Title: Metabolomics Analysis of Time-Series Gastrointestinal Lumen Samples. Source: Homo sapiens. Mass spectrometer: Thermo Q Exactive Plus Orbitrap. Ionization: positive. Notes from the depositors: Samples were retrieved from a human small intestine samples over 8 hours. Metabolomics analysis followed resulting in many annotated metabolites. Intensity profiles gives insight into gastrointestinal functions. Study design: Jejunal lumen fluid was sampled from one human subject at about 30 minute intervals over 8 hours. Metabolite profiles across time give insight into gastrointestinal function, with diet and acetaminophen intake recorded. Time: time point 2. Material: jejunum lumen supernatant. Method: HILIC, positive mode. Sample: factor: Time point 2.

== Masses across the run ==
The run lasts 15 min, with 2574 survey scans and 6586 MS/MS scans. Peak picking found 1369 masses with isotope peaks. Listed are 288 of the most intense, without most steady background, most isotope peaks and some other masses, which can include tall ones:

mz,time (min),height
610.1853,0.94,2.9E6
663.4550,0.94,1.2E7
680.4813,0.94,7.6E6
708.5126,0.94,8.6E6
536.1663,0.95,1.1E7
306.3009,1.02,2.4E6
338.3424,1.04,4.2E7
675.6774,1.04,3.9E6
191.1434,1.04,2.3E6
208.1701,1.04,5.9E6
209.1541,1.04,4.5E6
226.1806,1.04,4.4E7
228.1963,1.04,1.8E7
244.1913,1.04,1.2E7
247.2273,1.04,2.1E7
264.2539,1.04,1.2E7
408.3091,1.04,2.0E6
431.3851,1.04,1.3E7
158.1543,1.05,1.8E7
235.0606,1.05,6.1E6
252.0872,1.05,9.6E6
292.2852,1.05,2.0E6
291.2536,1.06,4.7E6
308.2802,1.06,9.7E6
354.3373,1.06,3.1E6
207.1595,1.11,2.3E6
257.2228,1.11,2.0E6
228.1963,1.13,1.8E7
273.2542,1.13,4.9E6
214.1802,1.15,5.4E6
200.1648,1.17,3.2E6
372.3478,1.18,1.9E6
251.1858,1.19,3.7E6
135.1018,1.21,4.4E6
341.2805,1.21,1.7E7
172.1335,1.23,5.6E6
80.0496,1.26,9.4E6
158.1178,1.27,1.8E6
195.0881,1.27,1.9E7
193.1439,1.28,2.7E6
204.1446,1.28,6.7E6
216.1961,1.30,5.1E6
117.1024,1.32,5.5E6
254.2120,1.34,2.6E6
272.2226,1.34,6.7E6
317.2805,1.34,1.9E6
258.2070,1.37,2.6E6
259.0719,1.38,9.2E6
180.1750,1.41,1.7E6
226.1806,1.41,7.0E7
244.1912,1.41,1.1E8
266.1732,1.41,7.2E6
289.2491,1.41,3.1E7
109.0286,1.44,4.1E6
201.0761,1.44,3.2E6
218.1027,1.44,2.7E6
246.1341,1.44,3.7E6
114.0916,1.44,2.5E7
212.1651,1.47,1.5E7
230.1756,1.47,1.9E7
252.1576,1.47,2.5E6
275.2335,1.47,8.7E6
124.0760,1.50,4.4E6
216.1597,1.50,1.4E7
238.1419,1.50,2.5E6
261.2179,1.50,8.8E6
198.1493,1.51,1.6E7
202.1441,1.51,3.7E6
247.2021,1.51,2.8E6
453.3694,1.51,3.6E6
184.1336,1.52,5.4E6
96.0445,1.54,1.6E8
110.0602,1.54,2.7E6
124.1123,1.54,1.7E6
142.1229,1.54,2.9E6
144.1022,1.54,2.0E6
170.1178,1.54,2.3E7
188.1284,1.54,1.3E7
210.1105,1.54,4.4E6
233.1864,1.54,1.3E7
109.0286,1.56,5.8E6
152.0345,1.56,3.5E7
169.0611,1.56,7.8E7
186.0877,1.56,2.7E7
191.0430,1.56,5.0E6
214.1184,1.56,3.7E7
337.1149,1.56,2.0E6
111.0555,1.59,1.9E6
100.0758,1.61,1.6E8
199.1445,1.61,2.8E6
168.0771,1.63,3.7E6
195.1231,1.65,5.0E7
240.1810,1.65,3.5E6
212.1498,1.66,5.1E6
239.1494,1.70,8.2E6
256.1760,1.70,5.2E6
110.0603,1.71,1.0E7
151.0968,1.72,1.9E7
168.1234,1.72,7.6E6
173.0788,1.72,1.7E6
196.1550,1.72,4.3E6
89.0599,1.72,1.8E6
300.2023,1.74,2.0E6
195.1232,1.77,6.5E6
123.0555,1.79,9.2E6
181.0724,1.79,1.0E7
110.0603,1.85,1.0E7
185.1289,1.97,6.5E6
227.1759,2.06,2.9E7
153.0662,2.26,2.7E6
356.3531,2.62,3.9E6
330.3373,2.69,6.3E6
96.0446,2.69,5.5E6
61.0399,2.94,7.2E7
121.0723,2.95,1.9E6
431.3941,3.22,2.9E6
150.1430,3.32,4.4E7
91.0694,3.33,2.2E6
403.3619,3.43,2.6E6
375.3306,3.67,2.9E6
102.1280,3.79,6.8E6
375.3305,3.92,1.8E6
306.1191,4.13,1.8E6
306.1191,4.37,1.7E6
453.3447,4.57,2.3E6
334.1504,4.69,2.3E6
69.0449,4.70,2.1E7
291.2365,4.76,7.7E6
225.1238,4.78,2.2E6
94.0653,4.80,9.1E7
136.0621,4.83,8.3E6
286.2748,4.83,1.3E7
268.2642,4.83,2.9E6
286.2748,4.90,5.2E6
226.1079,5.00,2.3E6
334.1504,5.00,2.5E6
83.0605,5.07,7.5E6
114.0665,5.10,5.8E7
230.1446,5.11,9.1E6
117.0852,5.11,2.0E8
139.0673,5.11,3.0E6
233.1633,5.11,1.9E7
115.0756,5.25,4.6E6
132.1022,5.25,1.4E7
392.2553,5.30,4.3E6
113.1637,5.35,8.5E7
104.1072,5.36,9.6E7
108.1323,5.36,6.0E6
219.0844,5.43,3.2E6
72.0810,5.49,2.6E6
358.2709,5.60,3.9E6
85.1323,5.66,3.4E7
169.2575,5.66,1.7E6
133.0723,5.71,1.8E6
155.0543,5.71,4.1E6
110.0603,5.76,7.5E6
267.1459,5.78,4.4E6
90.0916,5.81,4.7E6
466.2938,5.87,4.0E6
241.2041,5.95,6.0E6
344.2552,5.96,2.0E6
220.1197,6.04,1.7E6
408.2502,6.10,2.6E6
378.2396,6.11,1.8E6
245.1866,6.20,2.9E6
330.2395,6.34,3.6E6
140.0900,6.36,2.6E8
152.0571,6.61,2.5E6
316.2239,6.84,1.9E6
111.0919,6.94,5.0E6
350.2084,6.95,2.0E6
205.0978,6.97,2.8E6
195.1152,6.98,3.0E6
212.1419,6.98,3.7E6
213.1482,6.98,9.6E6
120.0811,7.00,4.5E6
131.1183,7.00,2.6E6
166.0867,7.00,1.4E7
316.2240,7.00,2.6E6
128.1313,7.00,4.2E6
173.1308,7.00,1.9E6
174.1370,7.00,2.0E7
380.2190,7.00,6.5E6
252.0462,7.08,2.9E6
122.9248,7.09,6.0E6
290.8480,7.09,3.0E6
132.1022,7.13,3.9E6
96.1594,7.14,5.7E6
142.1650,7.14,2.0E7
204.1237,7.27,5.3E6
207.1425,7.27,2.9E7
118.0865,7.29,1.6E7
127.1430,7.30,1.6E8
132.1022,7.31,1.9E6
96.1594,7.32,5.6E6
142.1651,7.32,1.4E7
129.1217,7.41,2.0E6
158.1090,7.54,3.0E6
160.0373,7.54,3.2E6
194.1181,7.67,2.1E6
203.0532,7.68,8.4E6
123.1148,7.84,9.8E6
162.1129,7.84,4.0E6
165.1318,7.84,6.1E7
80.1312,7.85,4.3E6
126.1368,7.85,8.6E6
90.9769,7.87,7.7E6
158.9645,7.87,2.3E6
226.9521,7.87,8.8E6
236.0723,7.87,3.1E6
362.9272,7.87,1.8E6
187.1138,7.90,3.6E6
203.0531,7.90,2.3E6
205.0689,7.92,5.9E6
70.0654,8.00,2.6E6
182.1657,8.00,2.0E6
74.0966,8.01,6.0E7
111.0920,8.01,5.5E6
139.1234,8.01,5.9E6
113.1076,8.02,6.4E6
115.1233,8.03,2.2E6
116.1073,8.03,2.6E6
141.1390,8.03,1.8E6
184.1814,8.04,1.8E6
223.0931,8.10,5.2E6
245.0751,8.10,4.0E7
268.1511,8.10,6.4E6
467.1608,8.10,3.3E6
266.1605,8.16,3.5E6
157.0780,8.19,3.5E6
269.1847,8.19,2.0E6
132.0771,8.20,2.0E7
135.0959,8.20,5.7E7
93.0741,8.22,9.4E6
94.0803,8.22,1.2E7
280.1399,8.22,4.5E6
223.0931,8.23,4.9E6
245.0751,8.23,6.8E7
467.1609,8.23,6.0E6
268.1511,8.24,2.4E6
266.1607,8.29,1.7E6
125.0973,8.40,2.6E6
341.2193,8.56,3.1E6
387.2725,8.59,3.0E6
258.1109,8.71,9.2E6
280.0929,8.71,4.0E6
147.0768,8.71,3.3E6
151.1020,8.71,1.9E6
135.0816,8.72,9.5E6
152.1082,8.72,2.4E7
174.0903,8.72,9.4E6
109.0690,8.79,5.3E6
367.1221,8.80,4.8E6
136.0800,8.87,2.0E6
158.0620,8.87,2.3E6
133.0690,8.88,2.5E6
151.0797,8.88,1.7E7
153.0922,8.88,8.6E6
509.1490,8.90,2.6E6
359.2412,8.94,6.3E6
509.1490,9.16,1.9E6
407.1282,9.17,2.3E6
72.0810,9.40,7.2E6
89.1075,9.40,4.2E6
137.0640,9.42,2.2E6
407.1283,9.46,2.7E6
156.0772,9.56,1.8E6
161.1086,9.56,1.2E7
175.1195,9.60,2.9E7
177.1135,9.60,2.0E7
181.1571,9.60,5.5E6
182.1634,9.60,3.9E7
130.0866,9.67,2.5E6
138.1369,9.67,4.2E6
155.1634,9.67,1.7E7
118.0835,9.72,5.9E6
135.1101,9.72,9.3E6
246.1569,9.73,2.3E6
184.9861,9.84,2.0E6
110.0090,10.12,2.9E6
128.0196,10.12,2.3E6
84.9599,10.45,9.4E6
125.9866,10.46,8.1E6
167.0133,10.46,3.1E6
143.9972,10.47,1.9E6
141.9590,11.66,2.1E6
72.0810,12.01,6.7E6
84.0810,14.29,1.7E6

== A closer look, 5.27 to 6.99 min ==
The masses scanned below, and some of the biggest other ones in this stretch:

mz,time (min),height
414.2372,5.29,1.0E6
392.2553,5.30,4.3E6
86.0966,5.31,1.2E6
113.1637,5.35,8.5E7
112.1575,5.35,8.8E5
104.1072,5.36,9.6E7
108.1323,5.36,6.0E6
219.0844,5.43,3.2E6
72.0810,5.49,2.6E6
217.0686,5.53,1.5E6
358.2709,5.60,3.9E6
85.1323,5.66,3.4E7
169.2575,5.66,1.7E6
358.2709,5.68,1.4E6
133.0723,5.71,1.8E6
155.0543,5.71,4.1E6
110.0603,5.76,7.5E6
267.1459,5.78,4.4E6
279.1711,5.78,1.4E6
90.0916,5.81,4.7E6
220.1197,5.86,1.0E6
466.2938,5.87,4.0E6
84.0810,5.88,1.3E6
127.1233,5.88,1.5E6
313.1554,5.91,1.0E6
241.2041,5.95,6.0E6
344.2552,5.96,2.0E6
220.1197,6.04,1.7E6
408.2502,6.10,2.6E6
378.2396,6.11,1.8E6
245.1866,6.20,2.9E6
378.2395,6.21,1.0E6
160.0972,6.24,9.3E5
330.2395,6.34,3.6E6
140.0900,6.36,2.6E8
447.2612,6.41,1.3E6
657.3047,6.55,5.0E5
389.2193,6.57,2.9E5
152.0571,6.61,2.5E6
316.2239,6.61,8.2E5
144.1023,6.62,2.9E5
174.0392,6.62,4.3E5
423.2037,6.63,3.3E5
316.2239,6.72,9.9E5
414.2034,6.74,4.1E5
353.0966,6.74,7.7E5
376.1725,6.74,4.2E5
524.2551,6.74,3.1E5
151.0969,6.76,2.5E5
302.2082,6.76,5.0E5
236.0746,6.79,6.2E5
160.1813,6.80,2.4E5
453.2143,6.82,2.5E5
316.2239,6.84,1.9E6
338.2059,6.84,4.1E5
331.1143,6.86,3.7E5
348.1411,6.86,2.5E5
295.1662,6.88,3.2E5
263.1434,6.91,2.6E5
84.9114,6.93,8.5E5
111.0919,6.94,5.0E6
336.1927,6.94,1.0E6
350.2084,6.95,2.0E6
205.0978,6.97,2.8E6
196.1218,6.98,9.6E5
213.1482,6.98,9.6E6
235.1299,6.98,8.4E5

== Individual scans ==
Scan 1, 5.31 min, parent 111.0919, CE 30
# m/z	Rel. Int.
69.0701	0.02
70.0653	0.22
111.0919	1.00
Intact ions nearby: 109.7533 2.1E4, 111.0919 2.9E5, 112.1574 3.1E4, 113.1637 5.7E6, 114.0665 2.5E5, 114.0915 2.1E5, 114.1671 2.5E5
Ion formula C6H11N2+; adduct and structure open. Confidence 1.00.
Peak assignments: m/z 69.0701 C5H9+ | m/z 70.0653 C4H8N+ | m/z 111.0919 precursor

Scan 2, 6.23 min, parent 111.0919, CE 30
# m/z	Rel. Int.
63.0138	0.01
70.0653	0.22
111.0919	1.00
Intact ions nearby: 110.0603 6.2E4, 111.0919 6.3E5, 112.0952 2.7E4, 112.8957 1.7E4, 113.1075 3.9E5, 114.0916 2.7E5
Ion formula C6H11N2+; adduct and structure open. This scan alone may not settle the call. Confidence 0.97.
Peak assignments: m/z 70.0653 C4H8N+ | m/z 111.0919 precursor

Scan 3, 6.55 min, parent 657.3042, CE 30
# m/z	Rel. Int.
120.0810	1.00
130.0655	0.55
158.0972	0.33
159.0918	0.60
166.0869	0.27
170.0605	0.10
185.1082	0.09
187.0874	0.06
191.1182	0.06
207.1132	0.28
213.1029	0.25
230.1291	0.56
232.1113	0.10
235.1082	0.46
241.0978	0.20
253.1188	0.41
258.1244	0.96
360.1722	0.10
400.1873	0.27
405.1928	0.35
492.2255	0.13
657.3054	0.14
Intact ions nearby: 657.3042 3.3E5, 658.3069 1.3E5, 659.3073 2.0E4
Likely formula C35H40N6O7 ([M+H]+, ion C35H41N6O7+). Confidence 1.00.
Structure candidates for C35H40N6O7 [M+H]+, most likely first: CC(NC(=O)C(N)Cc1c[nH]c2ccccc12)C(=O)NC(Cc1ccccc1)C(=O)NC(CO)C(=O)NC(Cc1ccccc1)C(=O)O (in silico): 12% | none of these: 88%
Peak assignments: m/z 120.0810 C8H10N+ | m/z 130.0655 C9H8N+ | m/z 158.0972 C11H12N+ | m/z 159.0918 C10H11N2+ | m/z 166.0869 C9H12NO2+ | m/z 170.0605 C11H8NO+ | m/z 185.1082 C12H13N2+ | m/z 187.0874 C11H11N2O+ | m/z 191.1182 C11H15N2O+ | m/z 207.1132 C11H15N2O2+ | m/z 213.1029 C13H13N2O+ | m/z 230.1291 C13H16N3O+ | m/z 235.1082 C12H15N2O3+ | m/z 241.0978 C14H13N2O2+ | m/z 253.1188 C12H17N2O4+ | m/z 258.1244 C14H16N3O2+ | m/z 360.1722 C22H22N3O2+ | m/z 400.1873 C21H26N3O5+ | m/z 492.2255 C26H30N5O5+ | m/z 657.3054 precursor

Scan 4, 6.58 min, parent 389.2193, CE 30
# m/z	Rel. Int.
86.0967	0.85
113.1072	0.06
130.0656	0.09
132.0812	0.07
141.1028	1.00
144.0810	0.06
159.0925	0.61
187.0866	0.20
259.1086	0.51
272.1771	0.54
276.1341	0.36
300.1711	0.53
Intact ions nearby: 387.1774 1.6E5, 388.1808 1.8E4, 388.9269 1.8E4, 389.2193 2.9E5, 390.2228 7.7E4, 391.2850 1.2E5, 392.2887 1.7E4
Tentatively CCC(C)C(NC(=O)C(N)Cc1c[nH]c2ccccc12)C(=O)NC(C)C(=O)O or a related isomer (C20H28N4O4, [M+H]+). Confidence 0.52.
Peak assignments: m/z 86.0967 C5H12N+ | m/z 113.1072 C6H13N2+ | m/z 130.0656 C9H8N+ | m/z 132.0812 C9H10N+ | m/z 141.1028 C7H13N2O+ | m/z 144.0810 C10H10N+ | m/z 159.0925 C10H11N2+ | m/z 187.0866 C11H11N2O+ | m/z 259.1086 C14H15N2O3+ | m/z 272.1771 C16H22N3O+ | m/z 276.1341 C14H18N3O3+ | m/z 300.1711 C17H22N3O2+

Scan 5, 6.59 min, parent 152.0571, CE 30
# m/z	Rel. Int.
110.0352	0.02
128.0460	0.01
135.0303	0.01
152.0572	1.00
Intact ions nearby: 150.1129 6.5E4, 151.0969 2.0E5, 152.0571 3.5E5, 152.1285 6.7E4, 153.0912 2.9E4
Ion formula C5H6N5O+; adduct and structure open. Confidence 1.00.
Peak assignments: m/z 110.0352 C4H4N3O+ | m/z 135.0303 C5H3N4O+ | m/z 152.0572 precursor

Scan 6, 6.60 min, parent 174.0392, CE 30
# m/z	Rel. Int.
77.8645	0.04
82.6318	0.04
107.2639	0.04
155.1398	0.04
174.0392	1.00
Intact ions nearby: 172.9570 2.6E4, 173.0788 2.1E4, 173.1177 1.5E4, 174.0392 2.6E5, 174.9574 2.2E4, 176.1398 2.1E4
Ion formula C5H5N5NaO+; adduct and structure open. Another ion of the same compound would help confirm this.

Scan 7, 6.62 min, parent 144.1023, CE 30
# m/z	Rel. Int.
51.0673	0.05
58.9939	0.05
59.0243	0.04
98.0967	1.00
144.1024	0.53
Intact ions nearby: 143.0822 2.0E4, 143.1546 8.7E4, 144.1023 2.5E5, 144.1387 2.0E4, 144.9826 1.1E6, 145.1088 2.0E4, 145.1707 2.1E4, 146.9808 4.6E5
Ion formula C7H14NO2+; adduct and structure open. Confidence 0.99.
Peak assignments: m/z 98.0967 C6H12N+ | m/z 144.1024 precursor

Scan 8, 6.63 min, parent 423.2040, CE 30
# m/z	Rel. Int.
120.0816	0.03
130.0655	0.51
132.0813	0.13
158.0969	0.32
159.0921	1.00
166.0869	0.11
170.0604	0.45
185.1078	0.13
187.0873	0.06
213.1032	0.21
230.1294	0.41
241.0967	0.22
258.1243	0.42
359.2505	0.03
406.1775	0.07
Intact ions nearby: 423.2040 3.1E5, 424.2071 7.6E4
Tentatively CC(NC(=O)C(N)Cc1c[nH]c2ccccc12)C(=O)NC(Cc1ccccc1)C(=O)O or a related isomer (C23H26N4O4, [M+H]+). Confidence 0.67.
Peak assignments: m/z 130.0655 C9H8N+ | m/z 132.0813 C9H10N+ | m/z 158.0969 C11H12N+ | m/z 159.0921 C10H11N2+ | m/z 166.0869 C9H12NO2+ | m/z 170.0604 C11H8NO+ | m/z 185.1078 C12H13N2+ | m/z 187.0873 C11H11N2O+ | m/z 213.1032 C13H13N2O+ | m/z 230.1294 C13H16N3O+ | m/z 258.1243 C14H16N3O2+ | m/z 406.1775 C23H24N3O4+

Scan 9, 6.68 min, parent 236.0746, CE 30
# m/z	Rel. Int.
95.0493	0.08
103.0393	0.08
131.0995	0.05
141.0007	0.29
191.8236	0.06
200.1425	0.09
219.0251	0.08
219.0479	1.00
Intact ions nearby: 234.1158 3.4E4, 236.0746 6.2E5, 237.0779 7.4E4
C12H10O2S, seen as [M+NH4]+; assigned to Diphenylsulfone, O=S(=O)(c1ccccc1)c1ccccc1. Confidence 0.94.
Structure candidates for C12H10O2S [M+NH4]+, most likely first: Diphenylsulfone, O=S(=O)(c1ccccc1)c1ccccc1: 94% | none of these: 6%
Peak assignments: m/z 95.0493 C6H7O+ | m/z 141.0007 C6H5O2S+ | m/z 219.0479 C12H11O2S+

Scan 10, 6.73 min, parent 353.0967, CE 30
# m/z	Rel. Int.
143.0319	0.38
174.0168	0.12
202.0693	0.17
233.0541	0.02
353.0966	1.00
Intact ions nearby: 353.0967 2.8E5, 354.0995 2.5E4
Likely formula C13H18N2O8 ([M+Na]+, ion C13H18N2NaO8+). Confidence 0.97.
Peak assignments: m/z 143.0319 C4H8NaO4+ | m/z 174.0168 C7H5NNaO3+ | m/z 202.0693 C6H13NNaO5+ | m/z 233.0541 C9H10N2NaO4+ | m/z 353.0966 precursor

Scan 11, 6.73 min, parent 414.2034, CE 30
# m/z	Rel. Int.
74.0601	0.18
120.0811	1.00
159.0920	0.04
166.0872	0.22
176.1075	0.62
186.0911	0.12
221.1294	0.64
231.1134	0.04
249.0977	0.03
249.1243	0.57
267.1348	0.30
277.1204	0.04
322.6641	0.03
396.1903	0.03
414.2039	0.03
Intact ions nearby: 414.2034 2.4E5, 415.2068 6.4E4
Likely Phe-Thr-Phe, CC(O)C(NC(=O)C(N)Cc1ccccc1)C(=O)NC(Cc1ccccc1)C(=O)O or a close isomer (C22H27N3O5, [M+H]+). Confidence 0.74. Class: Polypeptides.
Peak assignments: m/z 74.0601 C3H8NO+ | m/z 120.0811 C8H10N+ | m/z 159.0920 C10H11N2+ | m/z 166.0872 C9H12NO2+ | m/z 176.1075 C11H14NO+ | m/z 186.0911 C12H12NO+ | m/z 221.1294 C12H17N2O2+ | m/z 249.1243 C13H17N2O3+ | m/z 267.1348 C13H19N2O4+ | m/z 414.2039 precursor

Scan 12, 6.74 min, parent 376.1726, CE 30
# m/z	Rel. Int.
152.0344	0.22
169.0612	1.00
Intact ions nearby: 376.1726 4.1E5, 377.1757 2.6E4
Ion formula probably C15H26N3O8+. Confidence 0.81.
Peak assignments: m/z 152.0344 C7H6NO3+ | m/z 169.0612 C7H9N2O3+

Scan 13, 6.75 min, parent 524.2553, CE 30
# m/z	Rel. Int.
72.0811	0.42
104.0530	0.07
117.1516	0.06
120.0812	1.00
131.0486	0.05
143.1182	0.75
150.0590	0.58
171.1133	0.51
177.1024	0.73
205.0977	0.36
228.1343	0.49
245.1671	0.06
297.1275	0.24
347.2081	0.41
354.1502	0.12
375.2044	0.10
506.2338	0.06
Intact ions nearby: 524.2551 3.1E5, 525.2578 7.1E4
Likely formula C24H37N5O6S ([M+H]+, ion C24H38N5O6S+). Confidence 1.00. Class: Polypeptides.
Peak assignments: m/z 72.0811 C4H10N+ | m/z 104.0530 C4H10NS+ | m/z 120.0812 C8H10N+ | m/z 131.0486 C9H7O+ | m/z 143.1182 C7H15N2O+ | m/z 150.0590 C5H12NO2S+ | m/z 171.1133 C8H15N2O2+ | m/z 177.1024 C10H13N2O+ | m/z 205.0977 C11H13N2O2+ | m/z 228.1343 C10H18N3O3+ | m/z 347.2081 C18H27N4O3+ | m/z 375.2044 C19H27N4O4+

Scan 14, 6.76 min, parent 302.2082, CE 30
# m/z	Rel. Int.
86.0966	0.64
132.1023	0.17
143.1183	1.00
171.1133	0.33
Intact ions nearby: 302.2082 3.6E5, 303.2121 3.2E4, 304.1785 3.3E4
Likely formula C14H27N3O4 ([M+H]+, ion C14H28N3O4+). Confidence 0.98.
Structure candidates for C14H27N3O4 [M+H]+, most likely first: Gly-Ile-Ile, CCC(C)C(NC(=O)C(NC(=O)CN)C(C)CC)C(=O)O: 17% | Gly-Leu-Ile, CCC(C)C(NC(=O)C(CC(C)C)NC(=O)CN)C(=O)O: 5% | Gly-Ile-Leu, CCC(C)C(NC(=O)CN)C(=O)NC(CC(C)C)C(=O)O: 4% | none of these: 74%
Peak assignments: m/z 86.0966 C5H12N+ | m/z 132.1023 C6H14NO2+ | m/z 143.1183 C7H15N2O+ | m/z 171.1133 C8H15N2O2+

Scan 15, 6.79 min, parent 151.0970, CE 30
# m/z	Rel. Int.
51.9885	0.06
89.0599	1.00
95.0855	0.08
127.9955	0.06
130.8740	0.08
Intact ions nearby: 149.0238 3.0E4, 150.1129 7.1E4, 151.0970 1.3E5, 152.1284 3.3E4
Likely formula C6H14O4 ([M+H]+, ion C6H15O4+). Confidence 0.80.
Structure candidates for C6H14O4 [M+H]+, most likely first: Triethylene glycol, OCCOCCOCCO: 41% | none of these: 59%
Peak assignments: m/z 89.0599 C4H9O2+

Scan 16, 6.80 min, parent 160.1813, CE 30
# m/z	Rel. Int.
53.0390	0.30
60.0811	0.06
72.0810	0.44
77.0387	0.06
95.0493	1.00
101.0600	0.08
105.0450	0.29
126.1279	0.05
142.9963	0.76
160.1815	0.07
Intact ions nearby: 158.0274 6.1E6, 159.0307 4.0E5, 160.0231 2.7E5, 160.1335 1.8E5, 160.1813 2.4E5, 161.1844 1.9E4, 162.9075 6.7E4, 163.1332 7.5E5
Ion formula C8H22N3+; adduct and structure open. Another ion of the same compound would help confirm this. Some main peaks are unassigned, so the spectrum may be mixed. The spectrum may be mixed.

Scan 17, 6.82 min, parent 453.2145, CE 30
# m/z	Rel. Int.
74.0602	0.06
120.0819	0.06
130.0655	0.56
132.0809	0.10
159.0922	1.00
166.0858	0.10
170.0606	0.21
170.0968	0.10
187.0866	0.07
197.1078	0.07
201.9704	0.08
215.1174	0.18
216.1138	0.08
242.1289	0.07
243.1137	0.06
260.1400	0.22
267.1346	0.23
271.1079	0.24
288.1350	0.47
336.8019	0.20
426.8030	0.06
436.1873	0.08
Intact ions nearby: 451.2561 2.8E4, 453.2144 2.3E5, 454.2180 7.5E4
Likely CC(O)C(NC(=O)C(N)Cc1c[nH]c2ccccc12)C(=O)NC(Cc1ccccc1)C(=O)O or a close isomer (C24H28N4O5, [M+H]+). Confidence 0.74.
Peak assignments: m/z 74.0602 C3H8NO+ | m/z 120.0819 C8H10N+ | m/z 130.0655 C9H8N+ | m/z 132.0809 C9H10N+ | m/z 159.0922 C10H11N2+ | m/z 166.0858 C9H12NO2+ | m/z 170.0606 C11H8NO+ | m/z 170.0968 C12H12N+ | m/z 187.0866 C11H11N2O+ | m/z 197.1078 C13H13N2+ | m/z 216.1138 C12H14N3O+ | m/z 242.1289 C14H16N3O+ | m/z 243.1137 C14H15N2O2+ | m/z 260.1400 C14H18N3O2+ | m/z 267.1346 C13H19N2O4+ | m/z 271.1079 C15H15N2O3+ | m/z 288.1350 C15H18N3O3+ | m/z 436.1873 C24H26N3O5+

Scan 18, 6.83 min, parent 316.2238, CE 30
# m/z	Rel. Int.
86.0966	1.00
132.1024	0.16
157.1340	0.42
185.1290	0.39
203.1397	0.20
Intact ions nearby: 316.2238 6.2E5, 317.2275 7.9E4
Likely formula C15H29N3O4 ([M+H]+, ion C15H30N3O4+). Confidence 1.00.
Structure candidates for C15H29N3O4 [M+H]+, most likely first: Leu-Ala-Leu, CC(C)CC(N)C(=O)NC(C)C(=O)NC(CC(C)C)C(=O)O: 13% | none of these: 87%
Peak assignments: m/z 86.0966 C5H12N+ | m/z 132.1024 C6H14NO2+ | m/z 157.1340 C8H17N2O+ | m/z 185.1290 C9H17N2O2+ | m/z 203.1397 C9H19N2O3+

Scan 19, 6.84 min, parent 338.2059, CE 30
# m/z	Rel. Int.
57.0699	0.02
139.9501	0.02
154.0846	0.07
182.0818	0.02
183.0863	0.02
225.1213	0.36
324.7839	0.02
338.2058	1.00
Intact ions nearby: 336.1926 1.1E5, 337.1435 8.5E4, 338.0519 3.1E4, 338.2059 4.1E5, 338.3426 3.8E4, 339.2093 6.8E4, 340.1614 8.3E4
Elutes with scan 18, and together they fit one molecule, C15H29N3O4, as [M+H]+ there and [M+Na]+ here. So this ion is probably C15H29N3NaO4+.
Peak assignments: m/z 57.0699 C4H9+ | m/z 154.0846 C6H13NNaO2+ | m/z 182.0818 C9H12NO3+ | m/z 225.1213 C9H18N2NaO3+ | m/z 338.2058 precursor

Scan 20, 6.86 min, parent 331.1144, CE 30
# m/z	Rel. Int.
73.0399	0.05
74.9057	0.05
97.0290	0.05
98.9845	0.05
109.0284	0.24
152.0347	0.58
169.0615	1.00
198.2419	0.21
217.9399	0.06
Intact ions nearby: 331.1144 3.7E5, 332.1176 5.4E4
Likely formula C13H18N2O8 ([M+H]+, ion C13H19N2O8+). Confidence 0.93.
Peak assignments: m/z 73.0399 C2H5N2O+ | m/z 97.0290 C5H5O2+ | m/z 109.0284 C6H5O2+ | m/z 152.0347 C7H6NO3+ | m/z 169.0615 C7H9N2O3+

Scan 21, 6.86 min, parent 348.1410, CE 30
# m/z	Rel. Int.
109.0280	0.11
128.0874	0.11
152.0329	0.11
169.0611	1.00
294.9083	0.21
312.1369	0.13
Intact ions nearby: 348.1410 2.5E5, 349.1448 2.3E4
Comes out with scan 20, and together they fit one molecule, C13H18N2O8, as [M+H]+ there and [M+NH4]+ here. So this ion is probably C13H22N3O8+.
Peak assignments: m/z 109.0280 C6H5O2+ | m/z 169.0611 C7H9N2O3+

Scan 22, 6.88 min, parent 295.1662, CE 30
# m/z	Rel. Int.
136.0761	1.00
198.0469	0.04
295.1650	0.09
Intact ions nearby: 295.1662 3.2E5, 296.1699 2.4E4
[M+H]+ of C15H22N2O4: H-Tyr-Leu-OH, CC(C)CC(NC(=O)C(N)Cc1ccc(O)cc1)C(=O)O, or an isomer much like it. Confidence 0.91.
Structure candidates for C15H22N2O4 [M+H]+, most likely first: H-Tyr-Leu-OH, CC(C)CC(NC(=O)C(N)Cc1ccc(O)cc1)C(=O)O: 39% | H-Tyr-Ile-OH, CCC(C)C(NC(=O)C(N)Cc1ccc(O)cc1)C(=O)O: 9% | none of these: 52%
Peak assignments: m/z 136.0761 C8H10NO+ | m/z 295.1650 precursor

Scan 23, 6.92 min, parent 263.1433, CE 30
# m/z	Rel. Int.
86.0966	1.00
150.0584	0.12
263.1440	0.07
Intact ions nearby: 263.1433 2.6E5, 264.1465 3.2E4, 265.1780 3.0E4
Likely formula C11H22N2O3S ([M+H]+, ion C11H23N2O3S+). Confidence 0.90. Class: Carboxylic acids and derivatives.
Structure candidates for C11H22N2O3S [M+H]+, most likely first: Leu-met, CSCCC(NC(=O)C(N)CC(C)C)C(=O)O: 17% | H-Ile-Met-OH, CCC(C)C(N)C(=O)NC(CCSC)C(=O)O: 7% | none of these: 76%
Peak assignments: m/z 86.0966 C5H12N+ | m/z 150.0584 C5H12NO2S+ | m/z 263.1440 precursor

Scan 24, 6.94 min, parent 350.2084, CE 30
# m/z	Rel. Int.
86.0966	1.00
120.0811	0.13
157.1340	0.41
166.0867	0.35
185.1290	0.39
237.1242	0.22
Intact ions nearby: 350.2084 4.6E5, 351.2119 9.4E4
Likely Ile-Ala-Phe, CCC(C)C(N)C(=O)NC(C)C(=O)NC(Cc1ccccc1)C(=O)O or a close isomer (C18H27N3O4, [M+H]+). Confidence 0.73.
Peak assignments: m/z 86.0966 C5H12N+ | m/z 120.0811 C8H10N+ | m/z 157.1340 C8H17N2O+ | m/z 166.0867 C9H12NO2+ | m/z 185.1290 C9H17N2O2+ | m/z 237.1242 C12H17N2O3+

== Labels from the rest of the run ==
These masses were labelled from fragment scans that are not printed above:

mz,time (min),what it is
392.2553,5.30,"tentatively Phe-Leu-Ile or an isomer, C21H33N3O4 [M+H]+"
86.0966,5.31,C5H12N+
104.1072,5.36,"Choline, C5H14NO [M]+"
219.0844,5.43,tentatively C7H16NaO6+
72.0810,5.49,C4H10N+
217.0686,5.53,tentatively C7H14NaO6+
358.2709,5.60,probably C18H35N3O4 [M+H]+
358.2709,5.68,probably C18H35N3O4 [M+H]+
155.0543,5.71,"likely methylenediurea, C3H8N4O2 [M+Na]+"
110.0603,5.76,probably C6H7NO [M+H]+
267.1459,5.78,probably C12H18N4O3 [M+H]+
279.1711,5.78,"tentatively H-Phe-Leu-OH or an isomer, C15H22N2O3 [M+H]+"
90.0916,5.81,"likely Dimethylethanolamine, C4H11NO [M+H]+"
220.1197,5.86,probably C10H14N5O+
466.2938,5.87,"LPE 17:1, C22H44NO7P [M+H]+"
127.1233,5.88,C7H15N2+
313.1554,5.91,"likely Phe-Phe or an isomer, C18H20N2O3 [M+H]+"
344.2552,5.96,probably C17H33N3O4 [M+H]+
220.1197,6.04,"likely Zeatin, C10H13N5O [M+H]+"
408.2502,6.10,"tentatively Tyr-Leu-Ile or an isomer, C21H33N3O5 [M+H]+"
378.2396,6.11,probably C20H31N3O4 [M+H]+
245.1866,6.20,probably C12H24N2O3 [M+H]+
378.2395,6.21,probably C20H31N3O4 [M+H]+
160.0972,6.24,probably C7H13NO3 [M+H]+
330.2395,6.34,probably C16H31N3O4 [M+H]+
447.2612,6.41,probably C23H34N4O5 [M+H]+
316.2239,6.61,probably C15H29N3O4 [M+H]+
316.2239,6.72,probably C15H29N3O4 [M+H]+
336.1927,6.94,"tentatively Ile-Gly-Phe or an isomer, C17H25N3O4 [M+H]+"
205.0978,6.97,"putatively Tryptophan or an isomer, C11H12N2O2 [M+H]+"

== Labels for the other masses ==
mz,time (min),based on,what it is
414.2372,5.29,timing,probably [M+Na]+ of the molecule that gives 392.2553 (tentatively Phe-Leu-Ile or an isomer)
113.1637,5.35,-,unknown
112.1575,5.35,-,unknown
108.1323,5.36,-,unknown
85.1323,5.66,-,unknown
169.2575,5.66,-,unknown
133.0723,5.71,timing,probably [M+H]+ of the molecule that gives 155.0543 (likely methylenediurea)
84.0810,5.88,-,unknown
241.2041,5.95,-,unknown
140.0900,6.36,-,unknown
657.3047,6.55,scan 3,probably C35H40N6O7 [M+H]+
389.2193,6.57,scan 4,"tentatively CCC(C)C(NC(=O)C(N)Cc1c[nH]c2ccccc12)C(=O)NC(C)C(=O)O or an isomer, C20H28N4O4 [M+H]+"
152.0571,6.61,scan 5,C5H6N5O+
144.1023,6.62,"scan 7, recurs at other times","C7H14NO2+ (perhaps background, or a peak's tail)"
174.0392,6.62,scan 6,probably C5H5N5NaO+
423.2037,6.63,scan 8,"tentatively CC(NC(=O)C(N)Cc1c[nH]c2ccccc12)C(=O)NC(Cc1ccccc1)C(=O)O or an isomer, C23H26N4O4 [M+H]+"
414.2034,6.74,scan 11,"likely Phe-Thr-Phe or an isomer, C22H27N3O5 [M+H]+"
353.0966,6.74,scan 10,probably C13H18N2O8 [M+Na]+
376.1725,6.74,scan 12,tentatively C15H26N3O8+
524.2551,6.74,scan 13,probably C24H37N5O6S [M+H]+
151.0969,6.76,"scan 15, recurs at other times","probably C6H14O4 [M+H]+ (perhaps background, or a peak's tail)"
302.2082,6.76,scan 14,probably C14H27N3O4 [M+H]+
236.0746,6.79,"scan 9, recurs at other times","Diphenylsulfone, C12H10O2S [M+NH4]+, usually a lab contaminant (perhaps background, or a peak's tail)"
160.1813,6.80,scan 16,probably C8H22N3+ (the spectrum may be mixed)
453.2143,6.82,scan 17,"likely CC(O)C(NC(=O)C(N)Cc1c[nH]c2ccccc12)C(=O)NC(Cc1ccccc1)C(=O)O or an isomer, C24H28N4O5 [M+H]+"
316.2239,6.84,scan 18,probably C15H29N3O4 [M+H]+
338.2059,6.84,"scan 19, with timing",probably [M+Na]+ of the molecule that gives 316.2239 (C15H29N3O4)
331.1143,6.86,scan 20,probably C13H18N2O8 [M+H]+
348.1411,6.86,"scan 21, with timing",probably [M+NH4]+ of the molecule that gives 331.1143 (C13H18N2O8)
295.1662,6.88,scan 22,"H-Tyr-Leu-OH or an isomer, C15H22N2O4 [M+H]+"
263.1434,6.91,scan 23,probably C11H22N2O3S [M+H]+
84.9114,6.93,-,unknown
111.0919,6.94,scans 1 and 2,C6H11N2+
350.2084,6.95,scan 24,"likely Ile-Ala-Phe or an isomer, C18H27N3O4 [M+H]+"
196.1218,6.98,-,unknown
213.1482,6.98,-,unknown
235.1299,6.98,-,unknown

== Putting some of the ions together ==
- At 5.30 min, 2 masses probably come from one molecule, tentatively Phe-Leu-Ile or an isomer (C21H33N3O4): 392.2553 [M+H]+ and 414.2372 [M+Na]+.
- At 5.71 min, 2 masses probably come from one molecule, likely methylenediurea (C3H8N4O2): 155.0543 [M+Na]+ and 133.0723 [M+H]+.
- At 6.84 min, 2 masses probably come from one molecule, C15H29N3O4: 316.2239 [M+H]+ and 338.2059 [M+Na]+.
- At 6.86 min, 2 masses probably come from one molecule, C13H18N2O8: 331.1143 [M+H]+ and 348.1411 [M+NH4]+.